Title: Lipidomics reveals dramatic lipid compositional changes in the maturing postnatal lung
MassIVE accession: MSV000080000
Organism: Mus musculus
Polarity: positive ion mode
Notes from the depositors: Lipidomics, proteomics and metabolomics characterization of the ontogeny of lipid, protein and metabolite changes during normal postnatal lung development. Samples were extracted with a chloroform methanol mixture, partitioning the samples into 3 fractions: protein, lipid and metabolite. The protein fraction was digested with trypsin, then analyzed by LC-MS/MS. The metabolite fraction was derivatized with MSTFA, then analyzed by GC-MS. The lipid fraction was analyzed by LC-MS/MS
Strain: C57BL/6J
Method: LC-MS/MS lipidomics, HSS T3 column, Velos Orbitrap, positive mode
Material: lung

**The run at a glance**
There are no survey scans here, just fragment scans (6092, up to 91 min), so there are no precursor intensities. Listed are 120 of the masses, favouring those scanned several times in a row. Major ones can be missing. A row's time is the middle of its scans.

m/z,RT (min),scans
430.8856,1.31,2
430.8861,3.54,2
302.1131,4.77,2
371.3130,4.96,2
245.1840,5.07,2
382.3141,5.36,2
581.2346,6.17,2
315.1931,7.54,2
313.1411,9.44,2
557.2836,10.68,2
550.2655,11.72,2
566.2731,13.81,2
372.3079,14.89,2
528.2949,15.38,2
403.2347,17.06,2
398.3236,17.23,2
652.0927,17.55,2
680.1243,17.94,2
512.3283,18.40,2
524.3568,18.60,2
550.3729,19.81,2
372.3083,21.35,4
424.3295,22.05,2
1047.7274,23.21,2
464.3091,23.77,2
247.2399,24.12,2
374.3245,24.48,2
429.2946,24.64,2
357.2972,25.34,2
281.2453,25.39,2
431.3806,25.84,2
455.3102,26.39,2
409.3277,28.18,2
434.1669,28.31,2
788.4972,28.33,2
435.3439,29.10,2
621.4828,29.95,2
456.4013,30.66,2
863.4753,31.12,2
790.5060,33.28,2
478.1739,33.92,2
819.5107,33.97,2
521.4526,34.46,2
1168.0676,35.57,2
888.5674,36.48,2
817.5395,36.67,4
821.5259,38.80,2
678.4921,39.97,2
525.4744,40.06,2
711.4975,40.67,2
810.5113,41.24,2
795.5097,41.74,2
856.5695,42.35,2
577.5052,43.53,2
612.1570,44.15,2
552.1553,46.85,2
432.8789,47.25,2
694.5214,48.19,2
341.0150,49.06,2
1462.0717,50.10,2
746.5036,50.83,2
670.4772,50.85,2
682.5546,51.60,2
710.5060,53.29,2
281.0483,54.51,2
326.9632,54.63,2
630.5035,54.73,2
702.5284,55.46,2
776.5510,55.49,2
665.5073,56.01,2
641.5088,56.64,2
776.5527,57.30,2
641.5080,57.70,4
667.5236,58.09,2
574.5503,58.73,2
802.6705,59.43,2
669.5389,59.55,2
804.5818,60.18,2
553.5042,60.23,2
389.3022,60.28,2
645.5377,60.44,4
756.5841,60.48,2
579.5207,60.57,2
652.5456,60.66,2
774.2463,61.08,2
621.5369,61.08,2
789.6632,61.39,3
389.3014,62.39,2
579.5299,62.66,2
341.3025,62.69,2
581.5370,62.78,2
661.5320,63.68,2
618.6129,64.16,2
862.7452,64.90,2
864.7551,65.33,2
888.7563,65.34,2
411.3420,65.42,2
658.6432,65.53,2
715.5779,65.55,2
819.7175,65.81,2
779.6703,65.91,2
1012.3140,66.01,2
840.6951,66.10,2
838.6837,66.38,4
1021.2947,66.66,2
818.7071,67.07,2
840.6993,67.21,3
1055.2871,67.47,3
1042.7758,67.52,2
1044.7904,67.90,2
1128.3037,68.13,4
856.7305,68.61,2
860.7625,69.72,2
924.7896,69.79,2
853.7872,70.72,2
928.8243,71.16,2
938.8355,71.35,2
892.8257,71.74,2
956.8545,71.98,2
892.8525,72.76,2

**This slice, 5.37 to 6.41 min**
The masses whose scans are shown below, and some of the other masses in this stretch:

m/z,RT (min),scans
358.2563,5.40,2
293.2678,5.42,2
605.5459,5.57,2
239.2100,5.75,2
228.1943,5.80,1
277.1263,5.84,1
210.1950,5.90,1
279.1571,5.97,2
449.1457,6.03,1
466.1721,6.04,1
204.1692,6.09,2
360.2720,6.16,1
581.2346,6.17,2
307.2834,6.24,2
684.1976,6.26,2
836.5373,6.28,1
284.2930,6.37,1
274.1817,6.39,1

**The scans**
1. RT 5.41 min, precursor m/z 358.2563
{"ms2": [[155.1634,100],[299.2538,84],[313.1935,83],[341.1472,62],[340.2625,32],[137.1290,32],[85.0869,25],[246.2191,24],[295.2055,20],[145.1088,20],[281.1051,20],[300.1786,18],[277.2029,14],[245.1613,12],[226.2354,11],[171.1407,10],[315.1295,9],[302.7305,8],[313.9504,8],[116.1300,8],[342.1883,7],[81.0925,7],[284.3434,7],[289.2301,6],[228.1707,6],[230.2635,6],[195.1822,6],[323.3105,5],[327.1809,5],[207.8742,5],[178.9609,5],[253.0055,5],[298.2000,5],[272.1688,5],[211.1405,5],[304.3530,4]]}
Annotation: The ion is C19H36NO5+. A better scan would help confirm this. Some main peaks are unassigned, so the spectrum may be mixed.

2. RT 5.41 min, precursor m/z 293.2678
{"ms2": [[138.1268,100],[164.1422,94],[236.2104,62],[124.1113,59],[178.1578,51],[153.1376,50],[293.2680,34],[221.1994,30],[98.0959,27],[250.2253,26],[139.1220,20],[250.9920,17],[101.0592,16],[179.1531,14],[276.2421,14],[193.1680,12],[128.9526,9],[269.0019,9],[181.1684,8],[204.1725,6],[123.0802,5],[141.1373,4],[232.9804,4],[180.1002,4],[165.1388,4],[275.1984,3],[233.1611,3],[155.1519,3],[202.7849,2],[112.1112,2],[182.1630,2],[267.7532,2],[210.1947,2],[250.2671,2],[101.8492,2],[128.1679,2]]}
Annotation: Ion C17H33N4+, likely [M+H]+ of C17H32N4; structure open.
Annotated peaks: 98.0959: C6H12N+ loss of C11H21N3 | 124.1113: C8H14N+ loss of C9H19N3 | 138.1268: C9H16N+ loss of C8H17N3 | 139.1220: C8H15N2+ loss of C9H18N2 | 141.1373: C8H17N2+ loss of C9H16N2 | 153.1376: C9H17N2+ loss of C8H16N2 | 164.1422: C11H18N+ loss of C6H15N3 | 178.1578: C12H20N+ loss of C5H13N3 | 179.1531: C11H19N2+ loss of C6H14N2 | 181.1684: C11H21N2+ loss of C6H12N2 | 193.1680: C12H21N2+ loss of C5H12N2 | 204.1725: C14H22N+ loss of C3H11N3 | 221.1994: C14H25N2+ loss of C3H8N2 | 236.2104: C14H26N3+ loss of C3H7N | 250.2253: C15H28N3+ loss of C2H5N | 276.2421: C17H30N3+ loss of NH3 | 293.2680: C17H33N4+ precursor

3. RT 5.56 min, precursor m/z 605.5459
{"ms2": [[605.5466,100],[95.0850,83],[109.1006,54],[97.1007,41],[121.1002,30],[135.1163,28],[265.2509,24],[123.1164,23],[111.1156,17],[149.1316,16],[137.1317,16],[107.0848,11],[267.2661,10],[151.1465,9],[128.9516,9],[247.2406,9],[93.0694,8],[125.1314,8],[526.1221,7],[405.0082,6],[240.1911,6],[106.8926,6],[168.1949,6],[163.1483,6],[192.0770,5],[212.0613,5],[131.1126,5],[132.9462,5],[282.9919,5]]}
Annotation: The ion is C39H73O4+.
Annotated peaks: 93.0694: C7H9+ | 95.0850: C7H11+ | 97.1007: C7H13+ | 107.0848: C8H11+ | 109.1006: C8H13+ | 111.1156: C8H15+ | 121.1002: C9H13+ | 123.1164: C9H15+ | 125.1314: C9H17+ | 135.1163: C10H15+ | 137.1317: C10H17+ | 149.1316: C11H17+ | 151.1465: C11H19+ | 247.2406: C18H31+ | 265.2509: C18H33O+ | 267.2661: C18H35O+ | 605.5466: C39H73O4+ precursor

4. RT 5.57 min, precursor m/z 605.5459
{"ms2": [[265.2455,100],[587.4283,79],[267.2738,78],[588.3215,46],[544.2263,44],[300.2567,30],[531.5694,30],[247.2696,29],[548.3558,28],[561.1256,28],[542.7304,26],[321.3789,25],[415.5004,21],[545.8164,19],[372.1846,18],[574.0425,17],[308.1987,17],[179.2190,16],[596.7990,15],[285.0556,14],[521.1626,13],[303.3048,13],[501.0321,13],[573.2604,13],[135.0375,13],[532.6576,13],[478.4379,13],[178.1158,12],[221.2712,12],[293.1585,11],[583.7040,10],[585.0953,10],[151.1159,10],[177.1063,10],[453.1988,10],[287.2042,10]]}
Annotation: Tentative composition C39H73O4+.

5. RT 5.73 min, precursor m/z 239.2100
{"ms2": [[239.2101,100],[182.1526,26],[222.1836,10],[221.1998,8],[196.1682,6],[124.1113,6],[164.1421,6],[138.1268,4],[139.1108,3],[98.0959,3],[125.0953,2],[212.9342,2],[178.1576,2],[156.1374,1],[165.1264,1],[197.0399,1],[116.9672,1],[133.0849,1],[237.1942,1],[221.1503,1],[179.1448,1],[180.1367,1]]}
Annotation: Ion C14H27N2O+, likely [M+H]+ of C14H26N2O; structure open.
Annotated peaks: 98.0959: C6H12N+ loss of C8H15NO | 124.1113: C8H14N+ loss of C6H13NO | 125.0953: C8H13O+ loss of C6H14N2 | 138.1268: C9H16N+ loss of C5H11NO | 139.1108: C9H15O+ loss of C5H12N2 | 164.1421: C11H18N+ loss of C3H9NO | 178.1576: C12H20N+ loss of C2H7NO | 182.1526: C11H20NO+ loss of C3H7N | 196.1682: C12H22NO+ loss of C2H5N | 221.1998: C14H25N2+ loss of H2O | 222.1836: C14H24NO+ loss of NH3 | 239.2101: C14H27N2O+ precursor

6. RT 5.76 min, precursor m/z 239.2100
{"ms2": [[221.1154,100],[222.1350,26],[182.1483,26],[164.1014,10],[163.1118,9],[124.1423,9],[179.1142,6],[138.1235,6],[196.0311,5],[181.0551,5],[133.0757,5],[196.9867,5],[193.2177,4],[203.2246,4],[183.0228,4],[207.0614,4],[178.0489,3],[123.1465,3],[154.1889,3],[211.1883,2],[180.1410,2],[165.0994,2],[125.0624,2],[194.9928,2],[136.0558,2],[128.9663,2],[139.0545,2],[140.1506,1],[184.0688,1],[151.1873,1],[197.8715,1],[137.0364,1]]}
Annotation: The ion is C14H27N2O+. A better scan would help confirm this. Some main peaks are unassigned, so the spectrum may be mixed.

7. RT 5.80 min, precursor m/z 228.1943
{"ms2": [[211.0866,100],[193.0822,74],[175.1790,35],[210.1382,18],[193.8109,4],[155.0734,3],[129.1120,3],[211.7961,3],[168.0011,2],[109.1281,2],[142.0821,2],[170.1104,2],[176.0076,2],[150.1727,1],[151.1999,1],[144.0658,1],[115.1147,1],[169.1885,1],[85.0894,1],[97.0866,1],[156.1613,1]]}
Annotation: Tentative composition C13H26NO2+. A better scan would help confirm this. Some main peaks are unassigned, so the spectrum may be mixed.

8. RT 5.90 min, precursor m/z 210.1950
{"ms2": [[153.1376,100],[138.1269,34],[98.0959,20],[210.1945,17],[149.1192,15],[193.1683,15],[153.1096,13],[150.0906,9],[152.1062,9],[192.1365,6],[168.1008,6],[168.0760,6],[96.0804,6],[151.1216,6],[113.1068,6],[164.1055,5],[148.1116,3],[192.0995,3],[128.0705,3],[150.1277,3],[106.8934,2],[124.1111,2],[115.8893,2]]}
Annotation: Ion C12H24N3+, likely [M+H]+ of C12H23N3; structure open.
Annotated peaks: 96.0804: C6H10N+ loss of C6H14N2 | 98.0959: C6H12N+ loss of C6H12N2 | 113.1068: C6H13N2+ loss of C6H11N | 138.1269: C9H16N+ loss of C3H8N2 | 149.1192: C10H15N+• | 151.1216: C9H15N2+ loss of C3H9N | 153.1376: C9H17N2+ loss of C3H7N | 193.1683: C12H21N2+ loss of NH3 | 210.1945: C12H24N3+ precursor

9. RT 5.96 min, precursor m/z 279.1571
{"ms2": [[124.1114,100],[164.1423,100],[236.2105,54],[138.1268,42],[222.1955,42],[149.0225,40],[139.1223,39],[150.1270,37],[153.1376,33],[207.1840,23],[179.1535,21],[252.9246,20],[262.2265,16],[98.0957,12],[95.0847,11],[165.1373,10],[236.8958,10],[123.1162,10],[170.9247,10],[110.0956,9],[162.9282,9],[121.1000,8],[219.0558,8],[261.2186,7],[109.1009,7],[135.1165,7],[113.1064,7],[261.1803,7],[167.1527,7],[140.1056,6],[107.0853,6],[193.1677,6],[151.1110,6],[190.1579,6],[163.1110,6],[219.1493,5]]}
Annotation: Tentative composition C16H23O4+.

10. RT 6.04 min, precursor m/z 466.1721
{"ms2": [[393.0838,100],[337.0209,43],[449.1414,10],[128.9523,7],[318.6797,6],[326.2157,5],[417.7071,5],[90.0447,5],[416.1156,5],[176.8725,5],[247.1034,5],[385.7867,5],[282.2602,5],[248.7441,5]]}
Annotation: Tentative formulas, best first: C19H34NO8P2+ 0.09. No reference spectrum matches.

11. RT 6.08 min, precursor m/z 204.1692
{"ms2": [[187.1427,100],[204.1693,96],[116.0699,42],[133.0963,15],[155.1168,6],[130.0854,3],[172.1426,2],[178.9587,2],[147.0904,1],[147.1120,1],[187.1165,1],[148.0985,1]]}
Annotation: The ion is C9H22N3O2+.
Ranked candidates for C9H21N3O2 [M+H]+: methyl N-[3-(4-aminobutylamino)propyl]carbamate, COC(=O)NCCCNCCCCN, p=0.10 | NCCCNCCCCNC(=O)CO (in silico), p=0.03 | methyl N-[4-(3-aminopropylamino)butyl]carbamate, COC(=O)NCCCCNCCCN (in silico), p=0.03 | not listed, p=0.84
Annotated peaks: 116.0699: C5H10NO2+ loss of C4H12N2 | 133.0963: C5H13N2O2+ loss of C4H9N | 155.1168: C8H15N2O+ | 187.1427: C9H19N2O2+ loss of NH3 | 204.1693: C9H22N3O2+ precursor

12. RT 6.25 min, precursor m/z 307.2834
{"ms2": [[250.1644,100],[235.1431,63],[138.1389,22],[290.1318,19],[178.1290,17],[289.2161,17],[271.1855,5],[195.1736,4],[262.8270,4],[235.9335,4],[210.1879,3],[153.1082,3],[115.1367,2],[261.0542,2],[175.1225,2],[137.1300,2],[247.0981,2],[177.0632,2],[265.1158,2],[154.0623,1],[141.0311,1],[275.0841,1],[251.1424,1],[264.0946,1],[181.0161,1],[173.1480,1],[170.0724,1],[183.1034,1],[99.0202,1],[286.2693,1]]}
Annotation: The ion is C18H35N4+. A better scan would help confirm this. Some main peaks are unassigned, so the spectrum may be mixed.

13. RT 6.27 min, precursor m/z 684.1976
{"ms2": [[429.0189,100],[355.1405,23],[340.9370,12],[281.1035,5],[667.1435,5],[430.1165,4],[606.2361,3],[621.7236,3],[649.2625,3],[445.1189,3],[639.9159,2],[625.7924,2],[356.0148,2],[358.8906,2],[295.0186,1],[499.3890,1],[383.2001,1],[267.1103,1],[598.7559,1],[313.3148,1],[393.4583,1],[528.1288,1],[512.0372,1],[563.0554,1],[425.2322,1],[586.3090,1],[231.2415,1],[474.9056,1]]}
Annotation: Likely siloxane background ion. A better scan would help confirm this.

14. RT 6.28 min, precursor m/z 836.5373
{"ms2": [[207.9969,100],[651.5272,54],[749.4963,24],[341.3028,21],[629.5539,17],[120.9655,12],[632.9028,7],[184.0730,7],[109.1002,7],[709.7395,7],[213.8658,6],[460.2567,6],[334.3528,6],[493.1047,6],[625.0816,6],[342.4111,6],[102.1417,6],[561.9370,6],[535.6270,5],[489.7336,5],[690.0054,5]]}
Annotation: Lipid: PS 40:6 (C46H78NO10P, [M+H]+).
Annotated peaks: 109.1002: C8H13+ | 341.3028: C21H41O3+

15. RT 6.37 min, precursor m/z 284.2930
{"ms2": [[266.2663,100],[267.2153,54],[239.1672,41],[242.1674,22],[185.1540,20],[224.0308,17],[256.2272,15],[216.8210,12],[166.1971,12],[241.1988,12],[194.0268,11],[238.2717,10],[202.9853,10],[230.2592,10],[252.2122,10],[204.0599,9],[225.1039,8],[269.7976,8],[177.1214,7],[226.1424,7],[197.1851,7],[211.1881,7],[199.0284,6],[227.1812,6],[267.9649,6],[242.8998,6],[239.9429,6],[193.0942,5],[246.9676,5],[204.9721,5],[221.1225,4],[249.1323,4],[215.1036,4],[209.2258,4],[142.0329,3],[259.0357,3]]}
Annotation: Tentative composition C18H38NO+. Some main peaks are unassigned, so the spectrum may be mixed.

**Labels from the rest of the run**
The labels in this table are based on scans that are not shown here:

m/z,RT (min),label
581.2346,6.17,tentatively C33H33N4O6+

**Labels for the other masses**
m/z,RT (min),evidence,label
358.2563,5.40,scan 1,probably C19H36NO5+ (the spectrum may be mixed)
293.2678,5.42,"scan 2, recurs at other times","probably C17H32N4 [M+H]+ (perhaps background, or a peak's tail)"
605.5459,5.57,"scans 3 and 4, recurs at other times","C39H73O4+ (perhaps background, or a peak's tail)"
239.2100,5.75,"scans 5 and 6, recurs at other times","probably C14H26N2O [M+H]+ (perhaps background, or a peak's tail)"
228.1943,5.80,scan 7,tentatively C13H26NO2+ (the spectrum may be mixed)
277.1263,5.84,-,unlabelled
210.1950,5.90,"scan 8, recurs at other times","probably C12H23N3 [M+H]+ (perhaps background, or a peak's tail)"
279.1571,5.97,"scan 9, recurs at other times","tentatively C16H23O4+ (perhaps background, or a peak's tail)"
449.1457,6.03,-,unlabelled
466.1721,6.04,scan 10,unlabelled
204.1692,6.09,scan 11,C9H22N3O2+
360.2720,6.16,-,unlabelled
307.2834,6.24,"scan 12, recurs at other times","probably C18H35N4+ (the spectrum may be mixed) (perhaps background, or a peak's tail)"
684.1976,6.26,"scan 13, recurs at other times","probably a siloxane background ion (perhaps background, or a peak's tail)"
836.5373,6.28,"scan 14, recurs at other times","PS 40:6, C46H78NO10P [M+H]+ (perhaps background, or a peak's tail)"
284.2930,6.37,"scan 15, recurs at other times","tentatively C18H38NO+ (the spectrum may be mixed) (perhaps background, or a peak's tail)"
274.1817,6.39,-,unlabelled